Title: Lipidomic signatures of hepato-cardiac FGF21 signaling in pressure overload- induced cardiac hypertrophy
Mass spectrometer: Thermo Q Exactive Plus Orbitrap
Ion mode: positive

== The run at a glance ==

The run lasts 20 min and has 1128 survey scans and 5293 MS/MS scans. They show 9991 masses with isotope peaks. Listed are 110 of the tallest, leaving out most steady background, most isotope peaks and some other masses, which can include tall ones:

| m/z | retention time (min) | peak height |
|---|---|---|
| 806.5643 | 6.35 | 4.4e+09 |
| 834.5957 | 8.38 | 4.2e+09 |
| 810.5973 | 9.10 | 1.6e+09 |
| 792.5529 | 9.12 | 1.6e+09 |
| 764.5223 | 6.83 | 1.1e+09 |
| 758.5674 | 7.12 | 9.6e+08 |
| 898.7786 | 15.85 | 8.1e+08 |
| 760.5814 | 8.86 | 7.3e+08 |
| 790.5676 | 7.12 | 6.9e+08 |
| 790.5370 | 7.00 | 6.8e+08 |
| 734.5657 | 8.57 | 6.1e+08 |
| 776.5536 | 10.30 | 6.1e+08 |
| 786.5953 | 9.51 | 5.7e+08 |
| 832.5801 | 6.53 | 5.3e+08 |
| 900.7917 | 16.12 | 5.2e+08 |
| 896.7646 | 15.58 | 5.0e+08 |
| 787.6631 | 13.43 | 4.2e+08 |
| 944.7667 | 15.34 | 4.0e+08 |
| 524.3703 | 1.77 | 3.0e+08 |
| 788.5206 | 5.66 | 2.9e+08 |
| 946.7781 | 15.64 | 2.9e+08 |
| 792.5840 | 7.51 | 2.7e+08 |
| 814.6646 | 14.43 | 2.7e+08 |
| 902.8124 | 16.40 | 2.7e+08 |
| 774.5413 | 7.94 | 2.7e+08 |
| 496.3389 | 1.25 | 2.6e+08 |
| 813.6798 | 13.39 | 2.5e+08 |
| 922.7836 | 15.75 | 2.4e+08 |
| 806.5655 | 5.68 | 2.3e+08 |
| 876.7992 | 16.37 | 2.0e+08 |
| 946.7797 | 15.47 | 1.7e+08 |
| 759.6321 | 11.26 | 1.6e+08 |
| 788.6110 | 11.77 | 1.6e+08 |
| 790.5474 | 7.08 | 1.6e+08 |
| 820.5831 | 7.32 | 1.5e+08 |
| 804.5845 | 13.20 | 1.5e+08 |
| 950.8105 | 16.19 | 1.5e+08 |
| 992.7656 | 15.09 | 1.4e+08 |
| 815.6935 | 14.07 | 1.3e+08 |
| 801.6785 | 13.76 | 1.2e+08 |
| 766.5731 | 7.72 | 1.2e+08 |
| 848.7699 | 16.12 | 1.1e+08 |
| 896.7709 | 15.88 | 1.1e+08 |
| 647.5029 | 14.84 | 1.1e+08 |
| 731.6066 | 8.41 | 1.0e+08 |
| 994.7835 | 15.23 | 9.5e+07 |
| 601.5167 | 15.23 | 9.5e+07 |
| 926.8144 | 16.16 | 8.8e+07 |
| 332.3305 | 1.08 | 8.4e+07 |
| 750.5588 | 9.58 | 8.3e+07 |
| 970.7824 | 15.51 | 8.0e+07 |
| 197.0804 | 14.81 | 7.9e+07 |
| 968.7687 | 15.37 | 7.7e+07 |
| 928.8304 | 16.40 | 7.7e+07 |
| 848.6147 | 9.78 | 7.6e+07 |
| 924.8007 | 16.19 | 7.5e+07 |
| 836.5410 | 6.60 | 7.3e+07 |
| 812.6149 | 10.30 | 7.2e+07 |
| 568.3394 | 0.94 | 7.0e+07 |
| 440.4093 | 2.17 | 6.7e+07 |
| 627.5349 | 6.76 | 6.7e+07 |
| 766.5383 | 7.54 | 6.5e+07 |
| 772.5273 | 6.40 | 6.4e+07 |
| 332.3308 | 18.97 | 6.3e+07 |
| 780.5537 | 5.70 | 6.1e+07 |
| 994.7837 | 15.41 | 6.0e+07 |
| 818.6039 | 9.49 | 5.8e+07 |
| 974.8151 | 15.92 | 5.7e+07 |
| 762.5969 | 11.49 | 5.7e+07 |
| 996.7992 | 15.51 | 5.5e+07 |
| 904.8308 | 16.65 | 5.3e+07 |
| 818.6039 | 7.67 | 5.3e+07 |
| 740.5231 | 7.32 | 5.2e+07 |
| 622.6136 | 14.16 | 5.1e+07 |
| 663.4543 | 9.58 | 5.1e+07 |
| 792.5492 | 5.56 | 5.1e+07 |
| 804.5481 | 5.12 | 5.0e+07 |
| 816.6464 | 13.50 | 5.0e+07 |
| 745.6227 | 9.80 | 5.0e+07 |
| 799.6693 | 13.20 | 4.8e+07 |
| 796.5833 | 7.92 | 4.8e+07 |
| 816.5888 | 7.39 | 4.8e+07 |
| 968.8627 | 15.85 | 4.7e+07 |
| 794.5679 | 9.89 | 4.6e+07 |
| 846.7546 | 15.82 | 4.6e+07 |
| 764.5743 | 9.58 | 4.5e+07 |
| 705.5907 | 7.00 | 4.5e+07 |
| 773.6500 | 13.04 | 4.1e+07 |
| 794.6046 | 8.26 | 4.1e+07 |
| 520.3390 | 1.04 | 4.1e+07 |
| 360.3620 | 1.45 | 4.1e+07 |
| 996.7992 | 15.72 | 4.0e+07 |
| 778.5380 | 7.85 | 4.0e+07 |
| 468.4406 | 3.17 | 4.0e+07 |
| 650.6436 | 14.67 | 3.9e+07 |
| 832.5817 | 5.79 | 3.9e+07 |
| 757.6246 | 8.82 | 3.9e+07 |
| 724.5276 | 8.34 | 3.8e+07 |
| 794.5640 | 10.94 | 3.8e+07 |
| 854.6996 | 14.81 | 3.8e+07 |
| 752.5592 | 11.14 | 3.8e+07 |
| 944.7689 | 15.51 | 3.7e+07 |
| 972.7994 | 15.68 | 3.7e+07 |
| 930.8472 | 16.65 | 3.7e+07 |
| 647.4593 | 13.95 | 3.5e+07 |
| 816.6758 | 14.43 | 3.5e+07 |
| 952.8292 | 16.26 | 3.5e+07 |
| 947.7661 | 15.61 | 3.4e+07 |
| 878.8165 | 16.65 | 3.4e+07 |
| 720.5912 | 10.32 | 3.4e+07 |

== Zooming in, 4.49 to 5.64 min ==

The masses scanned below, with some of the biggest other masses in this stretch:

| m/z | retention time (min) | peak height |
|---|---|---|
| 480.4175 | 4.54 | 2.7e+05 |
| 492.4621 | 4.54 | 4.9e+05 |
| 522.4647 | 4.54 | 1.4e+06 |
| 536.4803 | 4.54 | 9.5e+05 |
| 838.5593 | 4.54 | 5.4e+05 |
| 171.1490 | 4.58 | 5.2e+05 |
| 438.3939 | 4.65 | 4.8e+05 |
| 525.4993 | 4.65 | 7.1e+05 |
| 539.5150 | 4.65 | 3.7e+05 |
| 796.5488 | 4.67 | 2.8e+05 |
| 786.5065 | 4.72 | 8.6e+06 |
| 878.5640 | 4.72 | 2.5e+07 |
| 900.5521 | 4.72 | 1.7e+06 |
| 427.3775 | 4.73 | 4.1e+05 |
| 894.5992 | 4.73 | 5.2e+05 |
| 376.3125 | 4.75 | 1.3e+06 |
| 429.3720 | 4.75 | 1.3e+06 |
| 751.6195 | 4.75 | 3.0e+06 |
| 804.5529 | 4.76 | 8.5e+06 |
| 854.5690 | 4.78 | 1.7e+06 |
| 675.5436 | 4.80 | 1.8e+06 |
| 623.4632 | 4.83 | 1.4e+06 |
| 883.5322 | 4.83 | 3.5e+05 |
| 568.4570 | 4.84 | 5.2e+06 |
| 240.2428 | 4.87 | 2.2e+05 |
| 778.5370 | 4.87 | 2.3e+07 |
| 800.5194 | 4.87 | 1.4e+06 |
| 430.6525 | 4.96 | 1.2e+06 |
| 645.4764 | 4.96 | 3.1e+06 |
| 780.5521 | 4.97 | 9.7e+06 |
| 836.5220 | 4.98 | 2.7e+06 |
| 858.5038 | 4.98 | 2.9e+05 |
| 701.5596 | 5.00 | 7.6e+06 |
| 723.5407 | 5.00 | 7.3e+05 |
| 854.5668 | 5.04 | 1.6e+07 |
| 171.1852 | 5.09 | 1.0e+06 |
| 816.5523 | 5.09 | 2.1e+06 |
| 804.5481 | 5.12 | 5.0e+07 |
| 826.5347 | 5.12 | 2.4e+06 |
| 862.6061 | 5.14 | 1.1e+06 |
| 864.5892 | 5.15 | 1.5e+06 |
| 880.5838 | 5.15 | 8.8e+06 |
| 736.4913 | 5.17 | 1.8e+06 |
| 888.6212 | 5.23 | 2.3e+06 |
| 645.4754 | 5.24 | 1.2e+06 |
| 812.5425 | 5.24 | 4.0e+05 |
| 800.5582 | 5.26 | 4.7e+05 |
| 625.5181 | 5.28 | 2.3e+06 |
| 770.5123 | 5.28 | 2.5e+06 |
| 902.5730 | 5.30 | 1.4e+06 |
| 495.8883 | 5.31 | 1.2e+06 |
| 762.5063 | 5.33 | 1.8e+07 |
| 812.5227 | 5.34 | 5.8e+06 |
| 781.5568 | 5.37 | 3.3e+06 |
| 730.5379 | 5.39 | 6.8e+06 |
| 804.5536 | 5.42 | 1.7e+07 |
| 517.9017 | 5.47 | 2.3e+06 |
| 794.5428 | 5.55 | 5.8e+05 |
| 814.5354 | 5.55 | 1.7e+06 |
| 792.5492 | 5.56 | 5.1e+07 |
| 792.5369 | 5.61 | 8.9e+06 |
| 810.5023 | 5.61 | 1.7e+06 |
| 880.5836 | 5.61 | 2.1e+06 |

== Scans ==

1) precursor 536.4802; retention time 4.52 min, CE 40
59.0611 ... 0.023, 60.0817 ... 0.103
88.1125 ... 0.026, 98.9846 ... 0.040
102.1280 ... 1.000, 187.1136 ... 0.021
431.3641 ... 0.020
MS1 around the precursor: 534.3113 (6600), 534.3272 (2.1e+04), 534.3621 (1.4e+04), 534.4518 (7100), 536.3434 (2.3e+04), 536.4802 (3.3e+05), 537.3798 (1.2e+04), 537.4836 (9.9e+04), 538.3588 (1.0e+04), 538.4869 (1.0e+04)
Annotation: By mass alone: 102.1280 C6H16N+, 60.0817 C3H10N+. No confident formula. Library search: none.

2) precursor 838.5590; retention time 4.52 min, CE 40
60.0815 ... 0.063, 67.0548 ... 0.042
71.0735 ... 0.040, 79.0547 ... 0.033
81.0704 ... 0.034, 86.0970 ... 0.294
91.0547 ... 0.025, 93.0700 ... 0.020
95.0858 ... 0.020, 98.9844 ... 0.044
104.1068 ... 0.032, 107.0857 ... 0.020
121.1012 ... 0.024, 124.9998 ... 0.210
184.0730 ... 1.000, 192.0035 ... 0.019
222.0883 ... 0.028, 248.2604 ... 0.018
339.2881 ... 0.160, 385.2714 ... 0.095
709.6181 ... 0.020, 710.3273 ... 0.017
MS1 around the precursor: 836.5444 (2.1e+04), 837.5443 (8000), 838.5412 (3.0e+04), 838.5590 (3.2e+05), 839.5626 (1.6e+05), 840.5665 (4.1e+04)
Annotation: Best ion formula, uncertain: C46H81NO10P+. This ion alone may not settle the call.
Peaks:
- 385.2714 C18H42O6P+
- 184.0730 C5H15NO4P+
- 124.9998 C2H6O4P+
- 98.9844 H4O4P+
- 67.0548 C5H7+

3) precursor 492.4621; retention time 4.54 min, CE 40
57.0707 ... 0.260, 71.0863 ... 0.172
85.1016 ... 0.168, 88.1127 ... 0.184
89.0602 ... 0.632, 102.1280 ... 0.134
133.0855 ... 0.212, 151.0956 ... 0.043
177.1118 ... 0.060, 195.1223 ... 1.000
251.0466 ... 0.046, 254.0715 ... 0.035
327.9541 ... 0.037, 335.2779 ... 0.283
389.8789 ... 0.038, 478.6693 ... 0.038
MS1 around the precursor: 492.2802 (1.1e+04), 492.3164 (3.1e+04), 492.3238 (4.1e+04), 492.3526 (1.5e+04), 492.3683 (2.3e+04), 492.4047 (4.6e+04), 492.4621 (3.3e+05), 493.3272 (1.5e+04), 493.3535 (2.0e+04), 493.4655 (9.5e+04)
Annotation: Best ion formula, uncertain: C28H62NO5+.
Structure candidates for C28H58O5 [M+NH4]+, most likely first:
- 1-[2-[2-[2-(2-decoxyethoxy)ethoxy]ethoxy]ethoxy]decane, CCCCCCCCCCOCCOCCOCCOCCOCCCCCCCCCC 27%
- not listed 73%
Peaks:
- 195.1223 C8H19O5+
- 85.1016 C6H13+
- 71.0863 C5H11+
- 57.0707 C4H9+

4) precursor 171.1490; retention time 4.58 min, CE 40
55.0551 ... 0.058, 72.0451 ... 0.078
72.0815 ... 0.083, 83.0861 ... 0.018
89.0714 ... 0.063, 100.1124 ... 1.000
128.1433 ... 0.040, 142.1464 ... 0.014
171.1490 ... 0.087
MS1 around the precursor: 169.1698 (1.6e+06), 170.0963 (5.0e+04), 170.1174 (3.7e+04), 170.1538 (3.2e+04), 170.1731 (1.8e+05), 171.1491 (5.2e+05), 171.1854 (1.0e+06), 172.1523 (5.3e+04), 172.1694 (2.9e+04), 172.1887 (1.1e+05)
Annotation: C9H19N2O+; most likely C9H18N2O as [M+H]+. No structure assigned. The spectrum may be mixed.
Structure candidates for C9H18N2O [M+H]+, most likely first:
- 2-amino-N-cyclohexylpropanamide, CC(N)C(=O)NC1CCCCC1 21%
- not listed 79%
Peaks:
- 171.1490 C9H19N2O+ precursor
- 100.1124 C6H14N+
- 89.0714 C3H9N2O+
- 72.0815 C4H10N+
- 72.0451 C3H6NO+
- 55.0551 C4H7+

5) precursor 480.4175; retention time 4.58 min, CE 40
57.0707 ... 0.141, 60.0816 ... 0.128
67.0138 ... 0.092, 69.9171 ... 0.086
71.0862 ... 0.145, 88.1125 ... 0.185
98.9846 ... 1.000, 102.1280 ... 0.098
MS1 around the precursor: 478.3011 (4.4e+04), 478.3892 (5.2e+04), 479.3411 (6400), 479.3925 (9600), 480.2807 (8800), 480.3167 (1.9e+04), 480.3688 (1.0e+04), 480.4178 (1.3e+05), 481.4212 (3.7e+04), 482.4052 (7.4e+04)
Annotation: Best ion formula, uncertain: C26H59NO4P+.
Peaks:
- 98.9846 H4O4P+
- 71.0862 C5H11+
- 57.0707 C4H9+

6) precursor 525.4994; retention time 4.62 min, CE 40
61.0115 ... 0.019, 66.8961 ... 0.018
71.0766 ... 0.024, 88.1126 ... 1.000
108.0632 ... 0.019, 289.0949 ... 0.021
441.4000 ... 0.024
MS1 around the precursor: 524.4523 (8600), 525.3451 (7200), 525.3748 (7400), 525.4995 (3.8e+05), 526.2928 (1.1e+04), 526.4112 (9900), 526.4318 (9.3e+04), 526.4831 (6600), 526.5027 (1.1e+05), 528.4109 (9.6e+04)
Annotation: By mass alone: 88.1126 C5H14N+. Formula candidates: C32H65N2O3+, score 0.61. Top candidate: [M+H]+ of C32H64N2O3. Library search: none.

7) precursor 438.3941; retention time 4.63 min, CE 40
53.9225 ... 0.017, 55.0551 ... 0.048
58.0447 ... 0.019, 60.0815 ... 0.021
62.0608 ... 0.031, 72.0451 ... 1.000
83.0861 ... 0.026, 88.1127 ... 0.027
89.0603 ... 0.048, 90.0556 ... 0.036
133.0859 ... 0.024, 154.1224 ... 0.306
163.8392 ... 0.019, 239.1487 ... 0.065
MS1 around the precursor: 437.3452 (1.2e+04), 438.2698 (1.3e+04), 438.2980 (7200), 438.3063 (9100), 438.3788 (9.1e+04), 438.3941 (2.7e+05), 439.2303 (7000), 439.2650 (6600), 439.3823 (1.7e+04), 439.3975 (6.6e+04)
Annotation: Best ion formula, uncertain: C27H52NO3+.
Peaks:
- 154.1224 C9H16NO+
- 72.0451 C3H6NO+
- 55.0551 C4H7+

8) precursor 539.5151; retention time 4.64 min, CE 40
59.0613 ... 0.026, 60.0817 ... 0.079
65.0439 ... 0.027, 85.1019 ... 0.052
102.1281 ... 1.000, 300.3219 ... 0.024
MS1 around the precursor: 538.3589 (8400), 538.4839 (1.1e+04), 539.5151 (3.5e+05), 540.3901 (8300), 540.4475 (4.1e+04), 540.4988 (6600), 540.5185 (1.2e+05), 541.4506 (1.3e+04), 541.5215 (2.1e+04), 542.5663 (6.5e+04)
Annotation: By mass alone: 102.1281 C6H16N+, 85.1019 C6H13+, 60.0817 C3H10N+. Formula candidates: C33H67N2O3+, score 0.43. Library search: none.

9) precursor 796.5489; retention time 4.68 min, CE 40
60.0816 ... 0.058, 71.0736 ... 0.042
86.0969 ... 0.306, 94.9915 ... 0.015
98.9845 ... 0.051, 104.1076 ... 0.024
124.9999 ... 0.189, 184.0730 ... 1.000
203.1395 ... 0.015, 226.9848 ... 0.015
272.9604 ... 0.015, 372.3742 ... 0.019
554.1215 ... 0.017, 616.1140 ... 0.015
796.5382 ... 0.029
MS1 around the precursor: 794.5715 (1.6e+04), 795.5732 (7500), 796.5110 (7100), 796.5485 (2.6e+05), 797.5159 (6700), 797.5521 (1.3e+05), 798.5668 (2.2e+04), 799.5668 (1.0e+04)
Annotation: C44H79NO9P+; most likely C44H78NO9P as [M+H]+. No structure assigned.
Peaks:
- 184.0730 C5H15NO4P+
- 124.9999 C2H6O4P+
- 98.9845 H4O4P+
- 86.0969 C5H12N+
- 60.0816 C3H10N+

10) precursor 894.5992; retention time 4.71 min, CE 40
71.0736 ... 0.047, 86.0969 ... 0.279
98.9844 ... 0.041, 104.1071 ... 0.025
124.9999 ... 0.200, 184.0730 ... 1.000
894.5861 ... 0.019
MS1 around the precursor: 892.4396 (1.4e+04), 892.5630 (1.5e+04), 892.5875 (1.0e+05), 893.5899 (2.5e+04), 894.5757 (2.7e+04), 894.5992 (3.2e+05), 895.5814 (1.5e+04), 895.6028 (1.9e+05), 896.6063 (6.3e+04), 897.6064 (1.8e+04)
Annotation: Precursor ion composition C53H85NO8P+; no structure assigned.
Peaks:
- 184.0730 C5H15NO4P+
- 124.9999 C2H6O4P+
- 98.9844 H4O4P+
- 86.0969 C5H12N+

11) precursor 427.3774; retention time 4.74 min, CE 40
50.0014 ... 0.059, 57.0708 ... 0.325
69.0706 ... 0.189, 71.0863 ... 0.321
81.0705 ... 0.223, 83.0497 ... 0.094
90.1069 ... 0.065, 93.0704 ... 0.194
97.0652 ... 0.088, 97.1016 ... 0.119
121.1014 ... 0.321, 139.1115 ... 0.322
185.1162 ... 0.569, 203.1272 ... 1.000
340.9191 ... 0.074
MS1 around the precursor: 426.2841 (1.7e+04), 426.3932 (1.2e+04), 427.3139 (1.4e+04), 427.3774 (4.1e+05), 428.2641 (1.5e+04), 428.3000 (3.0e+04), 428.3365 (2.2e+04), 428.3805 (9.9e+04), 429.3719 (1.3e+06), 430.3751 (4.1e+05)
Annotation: C26H51O4+; most likely C26H50O4 as [M+H]+. No structure assigned. Likely class: Fatty Acyls.
Structure candidates for C26H50O4 [M+H]+, most likely first:
- bis (2ethylhexyl) sebacate, CCCCC(CC)COC(=O)CCCCCCCCC(=O)OCC(CC)CCCC 11%
- Dioctyl sebacate, CCCCCCCCOC(=O)CCCCCCCCC(=O)OCCCCCCCC 8%
- not listed 81%
Peaks:
- 203.1272 C10H19O4+
- 139.1115 C9H15O+
- 121.1014 C9H13+
- 97.1016 C7H13+
- 97.0652 C6H9O+
- 93.0704 C7H9+
- 83.0497 C5H7O+
- 81.0705 C6H9+
- 71.0863 C5H11+
- 69.0706 C5H9+
- 57.0708 C4H9+

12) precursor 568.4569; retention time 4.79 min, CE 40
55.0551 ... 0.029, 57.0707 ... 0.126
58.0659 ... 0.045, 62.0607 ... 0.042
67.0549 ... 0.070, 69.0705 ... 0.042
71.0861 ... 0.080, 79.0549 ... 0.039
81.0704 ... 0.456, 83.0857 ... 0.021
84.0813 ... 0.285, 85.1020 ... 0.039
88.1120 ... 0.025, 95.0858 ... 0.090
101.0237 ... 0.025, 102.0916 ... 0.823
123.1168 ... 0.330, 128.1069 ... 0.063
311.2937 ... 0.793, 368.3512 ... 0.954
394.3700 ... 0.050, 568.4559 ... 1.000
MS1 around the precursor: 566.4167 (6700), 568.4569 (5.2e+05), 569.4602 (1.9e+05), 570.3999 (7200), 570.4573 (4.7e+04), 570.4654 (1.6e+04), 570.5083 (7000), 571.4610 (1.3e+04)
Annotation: C33H62NO6+; most likely C33H61NO6 as [M+H]+. No structure assigned.
Structure candidates for C33H61NO6 [M+H]+, most likely first:
- CCCCCCCCCCCCCCCCCC(=O)OCCN1C(C)(C)CC(OC(=O)CCC(=O)O)CC1(C)C (in silico) 22%
- not listed 78%
Peaks:
- 568.4559 C33H62NO6+ precursor
- 394.3700 C25H48NO2+
- 368.3512 C23H46NO2+
- 311.2937 C20H39O2+
- 128.1069 C7H14NO+
- 123.1168 C9H15+
- 102.0916 C5H12NO+
- 95.0858 C7H11+
- 85.1020 C6H13+
- 84.0813 C5H10N+
- 81.0704 C6H9+
- 79.0549 C6H7+
- 71.0861 C5H11+
- 69.0705 C5H9+
- 67.0549 C5H7+
- 62.0607 C2H8NO+
- 58.0659 C3H8N+
- 57.0707 C4H9+

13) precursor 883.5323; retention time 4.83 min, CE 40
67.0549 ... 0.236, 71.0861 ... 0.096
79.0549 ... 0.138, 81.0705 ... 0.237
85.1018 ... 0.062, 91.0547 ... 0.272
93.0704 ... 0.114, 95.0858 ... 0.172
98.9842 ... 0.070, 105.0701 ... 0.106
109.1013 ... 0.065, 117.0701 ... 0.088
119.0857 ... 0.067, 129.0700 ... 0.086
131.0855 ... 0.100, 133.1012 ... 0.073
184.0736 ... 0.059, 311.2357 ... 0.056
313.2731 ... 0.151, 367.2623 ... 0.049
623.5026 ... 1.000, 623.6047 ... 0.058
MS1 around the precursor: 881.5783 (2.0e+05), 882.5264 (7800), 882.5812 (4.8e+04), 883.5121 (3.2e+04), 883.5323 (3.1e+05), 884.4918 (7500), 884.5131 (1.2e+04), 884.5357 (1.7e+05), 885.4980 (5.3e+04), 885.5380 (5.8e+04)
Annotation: Lipid PI 38:6 (C47H79O13P, [M+H]+); chains and positions are not fixed.
Peaks:
- 313.2731 C19H37O3+
- 311.2357 C15H36O4P+
- 133.1012 C10H13+
- 131.0855 C10H11+
- 129.0700 C10H9+
- 119.0857 C9H11+
- 117.0701 C9H9+
- 109.1013 C8H13+
- 105.0701 C8H9+
- 98.9842 H4O4P+
- 95.0858 C7H11+
- 93.0704 C7H9+
- 91.0547 C7H7+
- 85.1018 C6H13+
- 81.0705 C6H9+
- 79.0549 C6H7+
- 71.0861 C5H11+
- 67.0549 C5H7+

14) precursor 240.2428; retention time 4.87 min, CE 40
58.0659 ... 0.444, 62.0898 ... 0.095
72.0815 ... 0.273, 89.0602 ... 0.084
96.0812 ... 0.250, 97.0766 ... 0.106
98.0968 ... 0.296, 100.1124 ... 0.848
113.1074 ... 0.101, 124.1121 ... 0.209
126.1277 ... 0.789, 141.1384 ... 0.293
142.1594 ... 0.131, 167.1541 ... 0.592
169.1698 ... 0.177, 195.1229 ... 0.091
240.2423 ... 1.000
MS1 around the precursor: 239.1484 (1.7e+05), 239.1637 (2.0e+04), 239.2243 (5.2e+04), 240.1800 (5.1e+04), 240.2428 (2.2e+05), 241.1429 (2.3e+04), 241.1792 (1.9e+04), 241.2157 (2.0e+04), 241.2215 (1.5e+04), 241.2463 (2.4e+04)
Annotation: Formula candidates: C14H30N3+, score 0.85. Top candidate: [M+H]+ of C14H29N3. If C14H30N3+: assigned ions: 169.1698 C10H21N2+, 167.1541 C10H19N2+, 142.1594 C9H20N+, 141.1384 C8H17N2+, 126.1277 C8H16N+, 124.1121 C8H14N+, 113.1074 C6H13N2+, 100.1124 C6H14N+, 98.0968 C6H12N+, 97.0766 C5H9N2+, 96.0812 C6H10N+, 72.0815 C4H10N+, 58.0659 C3H8N+. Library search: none.

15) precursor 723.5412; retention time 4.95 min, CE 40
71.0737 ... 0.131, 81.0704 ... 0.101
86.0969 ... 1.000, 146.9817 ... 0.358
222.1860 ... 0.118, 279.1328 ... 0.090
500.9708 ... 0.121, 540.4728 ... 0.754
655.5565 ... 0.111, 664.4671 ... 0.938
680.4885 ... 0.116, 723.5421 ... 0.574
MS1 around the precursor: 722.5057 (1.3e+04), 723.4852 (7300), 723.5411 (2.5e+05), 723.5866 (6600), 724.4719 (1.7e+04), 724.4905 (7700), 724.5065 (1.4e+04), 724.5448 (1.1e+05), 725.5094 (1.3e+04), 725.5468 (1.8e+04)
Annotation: Lipid SM 34:2;O2 (C39H77N2O6P, [M+Na]+); chains and positions are not fixed.
Peaks:
- 723.5421 C39H77N2NaO6P+ precursor
- 664.4671 C36H68NNaO6P+
- 222.1860 C14H24NO+
- 146.9817 C2H5NaO4P+
- 86.0969 C5H12N+
- 81.0704 C6H9+

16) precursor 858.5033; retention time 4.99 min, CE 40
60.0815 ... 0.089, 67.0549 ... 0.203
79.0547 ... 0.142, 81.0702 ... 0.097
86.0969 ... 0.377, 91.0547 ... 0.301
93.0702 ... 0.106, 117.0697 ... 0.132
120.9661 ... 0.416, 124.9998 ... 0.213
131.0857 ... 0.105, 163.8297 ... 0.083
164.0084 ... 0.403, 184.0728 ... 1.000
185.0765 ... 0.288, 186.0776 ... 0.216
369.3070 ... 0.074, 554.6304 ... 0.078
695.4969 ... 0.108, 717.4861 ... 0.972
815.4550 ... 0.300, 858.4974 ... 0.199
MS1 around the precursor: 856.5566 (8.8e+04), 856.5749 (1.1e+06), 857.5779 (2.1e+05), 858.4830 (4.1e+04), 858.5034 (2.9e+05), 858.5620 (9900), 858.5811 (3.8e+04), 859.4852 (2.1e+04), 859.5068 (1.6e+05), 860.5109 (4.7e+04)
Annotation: The ion is C49H74NNaO8P+. This ion alone may not settle the call.
Peaks:
- 858.4974 C49H74NNaO8P+ precursor
- 815.4550 C46H67NNaO8P+•
- 164.0084 C2H8NNaO4P+
- 131.0857 C10H11+
- 117.0697 C9H9+
- 93.0702 C7H9+
- 91.0547 C7H7+
- 86.0969 C5H12N+
- 81.0702 C6H9+
- 79.0547 C6H7+
- 67.0549 C5H7+
- 60.0815 C3H10N+

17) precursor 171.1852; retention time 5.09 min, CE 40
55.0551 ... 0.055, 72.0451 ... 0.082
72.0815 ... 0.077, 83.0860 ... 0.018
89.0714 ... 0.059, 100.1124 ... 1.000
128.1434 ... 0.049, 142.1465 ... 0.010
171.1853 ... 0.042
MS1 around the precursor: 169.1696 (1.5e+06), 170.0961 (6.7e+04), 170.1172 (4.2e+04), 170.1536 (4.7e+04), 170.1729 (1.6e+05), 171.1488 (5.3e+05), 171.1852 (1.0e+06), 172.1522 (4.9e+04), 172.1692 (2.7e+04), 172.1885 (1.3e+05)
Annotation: C10H23N2+; most likely C10H22N2 as [M+H]+. No structure assigned.
Peaks:
- 171.1853 C10H23N2+ precursor
- 128.1434 C8H18N+
- 100.1124 C6H14N+
- 72.0815 C4H10N+
- 55.0551 C4H7+

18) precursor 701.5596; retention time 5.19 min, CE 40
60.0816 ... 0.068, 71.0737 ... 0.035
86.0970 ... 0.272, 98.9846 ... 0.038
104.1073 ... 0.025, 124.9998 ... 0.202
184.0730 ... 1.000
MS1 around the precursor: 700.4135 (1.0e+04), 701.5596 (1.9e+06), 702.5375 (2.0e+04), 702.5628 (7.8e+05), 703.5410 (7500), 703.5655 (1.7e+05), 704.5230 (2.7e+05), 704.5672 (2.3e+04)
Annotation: This mass peaks at the same time as that of scan 15, and together they fit one molecule, C39H77N2O6P, as [M+Na]+ there and [M+H]+ here. Level 3: SM 34:2;O2 | C39H77N2O6P | [M+H]+. Only the total of carbons and double bonds is known.
Peaks:
- 184.0730 C5H15NO4P+
- 124.9998 C2H6O4P+
- 86.0970 C5H12N+
- 60.0816 C3H10N+

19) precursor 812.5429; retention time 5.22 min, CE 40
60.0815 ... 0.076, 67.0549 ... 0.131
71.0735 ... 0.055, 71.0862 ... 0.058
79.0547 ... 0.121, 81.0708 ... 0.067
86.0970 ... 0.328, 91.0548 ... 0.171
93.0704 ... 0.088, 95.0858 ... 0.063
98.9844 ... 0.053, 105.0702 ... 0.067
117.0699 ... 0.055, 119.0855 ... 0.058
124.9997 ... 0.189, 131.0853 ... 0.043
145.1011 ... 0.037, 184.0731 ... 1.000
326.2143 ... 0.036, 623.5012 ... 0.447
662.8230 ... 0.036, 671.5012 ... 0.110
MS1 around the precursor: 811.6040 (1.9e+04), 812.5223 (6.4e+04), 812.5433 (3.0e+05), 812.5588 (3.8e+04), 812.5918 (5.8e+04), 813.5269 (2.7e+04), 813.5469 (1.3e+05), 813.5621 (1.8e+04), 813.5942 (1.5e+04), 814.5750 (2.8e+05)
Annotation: The ion is C44H79NO10P+.
Peaks:
- 671.5012 C38H72O7P+
- 623.5012 C34H72O7P+
- 184.0731 C5H15NO4P+
- 131.0853 C10H11+
- 124.9997 C2H6O4P+
- 119.0855 C9H11+
- 117.0699 C9H9+
- 105.0702 C8H9+
- 98.9844 H4O4P+
- 95.0858 C7H11+
- 93.0704 C7H9+
- 91.0548 C7H7+
- 86.0970 C5H12N+
- 81.0708 C6H9+
- 79.0547 C6H7+
- 71.0862 C5H11+
- 67.0549 C5H7+
- 60.0815 C3H10N+

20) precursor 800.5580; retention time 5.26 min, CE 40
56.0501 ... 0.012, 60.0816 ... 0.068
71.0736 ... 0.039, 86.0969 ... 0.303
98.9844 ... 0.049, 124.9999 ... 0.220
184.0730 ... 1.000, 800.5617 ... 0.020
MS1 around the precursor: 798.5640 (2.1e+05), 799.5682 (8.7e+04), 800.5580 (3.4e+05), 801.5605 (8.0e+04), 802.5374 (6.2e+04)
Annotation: Best ion formula, uncertain: C47H79NO7P+. This ion alone may not settle the call.
Peaks:
- 800.5617 C47H79NO7P+ precursor
- 184.0730 C5H15NO4P+
- 124.9999 C2H6O4P+
- 98.9844 H4O4P+
- 86.0969 C5H12N+
- 60.0816 C3H10N+

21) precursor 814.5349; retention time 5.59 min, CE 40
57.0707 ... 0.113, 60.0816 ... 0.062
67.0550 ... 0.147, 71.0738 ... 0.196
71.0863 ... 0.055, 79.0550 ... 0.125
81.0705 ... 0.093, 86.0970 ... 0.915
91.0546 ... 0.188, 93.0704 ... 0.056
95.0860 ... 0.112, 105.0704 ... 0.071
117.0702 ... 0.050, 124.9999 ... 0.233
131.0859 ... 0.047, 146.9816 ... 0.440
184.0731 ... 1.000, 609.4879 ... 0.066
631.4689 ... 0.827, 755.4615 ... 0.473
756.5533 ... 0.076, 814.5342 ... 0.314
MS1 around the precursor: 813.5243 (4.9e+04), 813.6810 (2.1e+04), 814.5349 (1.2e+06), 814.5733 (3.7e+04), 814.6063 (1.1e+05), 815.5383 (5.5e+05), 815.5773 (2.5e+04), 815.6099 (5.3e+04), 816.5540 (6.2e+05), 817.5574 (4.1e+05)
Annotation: The ion is C45H78NNaO8P+. Likely class: Glycerophospholipids.
Peaks:
- 814.5342 C45H78NNaO8P+ precursor
- 755.4615 C42H69NaO8P+
- 146.9816 C2H5NaO4P+
- 131.0859 C10H11+
- 117.0702 C9H9+
- 105.0704 C8H9+
- 95.0860 C7H11+
- 93.0704 C7H9+
- 91.0546 C7H7+
- 86.0970 C5H12N+
- 81.0705 C6H9+
- 79.0550 C6H7+
- 71.0863 C5H11+
- 67.0550 C5H7+
- 60.0816 C3H10N+
- 57.0707 C4H9+

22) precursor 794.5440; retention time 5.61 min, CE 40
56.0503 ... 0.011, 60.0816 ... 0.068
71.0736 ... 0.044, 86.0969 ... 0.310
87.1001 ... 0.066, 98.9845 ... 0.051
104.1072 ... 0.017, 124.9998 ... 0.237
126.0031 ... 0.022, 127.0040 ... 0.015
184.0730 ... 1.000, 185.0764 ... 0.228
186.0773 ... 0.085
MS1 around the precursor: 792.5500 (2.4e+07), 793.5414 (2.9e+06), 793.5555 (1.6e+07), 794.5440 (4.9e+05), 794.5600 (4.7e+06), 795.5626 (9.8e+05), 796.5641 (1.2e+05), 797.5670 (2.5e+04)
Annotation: By mass alone: 86.0969 C5H12N+, 60.0816 C3H10N+. No confident formula. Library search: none. The spectrum may be mixed.

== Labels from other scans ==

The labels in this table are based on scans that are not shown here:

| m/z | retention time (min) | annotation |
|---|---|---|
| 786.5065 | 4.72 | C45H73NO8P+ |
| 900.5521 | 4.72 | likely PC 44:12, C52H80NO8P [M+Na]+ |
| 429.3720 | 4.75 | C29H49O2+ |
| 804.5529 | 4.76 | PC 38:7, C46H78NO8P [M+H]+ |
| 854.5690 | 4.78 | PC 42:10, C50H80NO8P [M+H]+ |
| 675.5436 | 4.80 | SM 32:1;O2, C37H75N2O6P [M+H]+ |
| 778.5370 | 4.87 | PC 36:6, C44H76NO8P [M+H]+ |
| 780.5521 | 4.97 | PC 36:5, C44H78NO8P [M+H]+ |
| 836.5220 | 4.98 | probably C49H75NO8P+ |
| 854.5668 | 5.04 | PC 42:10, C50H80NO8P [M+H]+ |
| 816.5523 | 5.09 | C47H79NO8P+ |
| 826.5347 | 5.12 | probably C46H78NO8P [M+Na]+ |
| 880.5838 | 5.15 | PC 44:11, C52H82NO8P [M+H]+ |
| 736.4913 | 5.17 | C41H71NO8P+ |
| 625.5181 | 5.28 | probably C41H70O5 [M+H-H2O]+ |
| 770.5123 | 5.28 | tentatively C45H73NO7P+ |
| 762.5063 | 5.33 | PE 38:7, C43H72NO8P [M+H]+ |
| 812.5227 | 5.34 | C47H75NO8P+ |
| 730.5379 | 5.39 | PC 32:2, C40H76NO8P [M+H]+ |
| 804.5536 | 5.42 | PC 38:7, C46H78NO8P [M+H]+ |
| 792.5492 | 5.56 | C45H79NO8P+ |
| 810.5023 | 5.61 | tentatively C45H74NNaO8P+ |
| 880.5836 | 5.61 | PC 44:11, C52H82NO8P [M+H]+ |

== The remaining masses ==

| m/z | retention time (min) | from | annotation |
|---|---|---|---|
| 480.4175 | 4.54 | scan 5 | tentatively C26H59NO4P+ |
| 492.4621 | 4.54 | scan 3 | tentatively C28H62NO5+ |
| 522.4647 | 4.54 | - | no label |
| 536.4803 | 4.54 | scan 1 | no label |
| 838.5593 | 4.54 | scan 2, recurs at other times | tentatively C46H81NO10P+ (perhaps background, or a peak's tail) |
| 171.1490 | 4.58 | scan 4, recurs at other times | probably C9H18N2O [M+H]+ (the spectrum may be mixed) (perhaps background, or a peak's tail) |
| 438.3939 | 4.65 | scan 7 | tentatively C27H52NO3+ |
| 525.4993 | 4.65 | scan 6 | no label |
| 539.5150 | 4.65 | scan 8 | no label |
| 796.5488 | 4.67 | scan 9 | probably C44H78NO9P [M+H]+ |
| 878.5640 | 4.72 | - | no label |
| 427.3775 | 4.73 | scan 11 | probably C26H50O4 [M+H]+ |
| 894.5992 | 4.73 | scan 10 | C53H85NO8P+ |
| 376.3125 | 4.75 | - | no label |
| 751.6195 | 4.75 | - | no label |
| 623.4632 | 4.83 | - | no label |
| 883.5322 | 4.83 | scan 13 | PI 38:6, C47H79O13P [M+H]+ |
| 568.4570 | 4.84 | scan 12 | probably C33H61NO6 [M+H]+ |
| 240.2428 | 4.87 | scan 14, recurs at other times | no label (perhaps background, or a peak's tail) |
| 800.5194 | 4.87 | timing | probably [M+Na]+ of the molecule that gives 778.5370 (PC 36:6) |
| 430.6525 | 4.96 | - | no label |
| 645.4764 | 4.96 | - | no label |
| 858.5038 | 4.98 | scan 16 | probably C49H74NNaO8P+ |
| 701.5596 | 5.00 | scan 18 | SM 34:2;O2, C39H77N2O6P [M+H]+ |
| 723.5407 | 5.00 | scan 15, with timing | probably [M+Na]+ of the molecule that gives 701.5596 (SM 34:2;O2) |
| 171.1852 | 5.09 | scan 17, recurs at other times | probably C10H22N2 [M+H]+ (perhaps background, or a peak's tail) |
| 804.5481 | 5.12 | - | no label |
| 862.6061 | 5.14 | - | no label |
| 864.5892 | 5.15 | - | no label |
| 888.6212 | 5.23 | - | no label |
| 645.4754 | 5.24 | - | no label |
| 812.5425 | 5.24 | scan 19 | C44H79NO10P+ |
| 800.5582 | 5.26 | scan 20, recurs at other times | tentatively C47H79NO7P+ (perhaps background, or a peak's tail) |
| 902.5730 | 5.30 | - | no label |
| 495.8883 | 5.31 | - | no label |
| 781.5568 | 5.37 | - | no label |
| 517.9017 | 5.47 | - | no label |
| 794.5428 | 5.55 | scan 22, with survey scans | probably an isotope peak of 792.5492 |
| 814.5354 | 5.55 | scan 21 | C45H78NNaO8P+ |
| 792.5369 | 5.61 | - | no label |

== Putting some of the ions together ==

- At 4.87 min, 2 masses probably come from one molecule, PC 36:6 (C44H76NO8P): 778.5370 [M+H]+ and 800.5194 [M+Na]+.
- At 5.00 min, 2 masses probably come from one molecule, SM 34:2;O2 (C39H77N2O6P): 701.5596 [M+H]+ and 723.5407 [M+Na]+.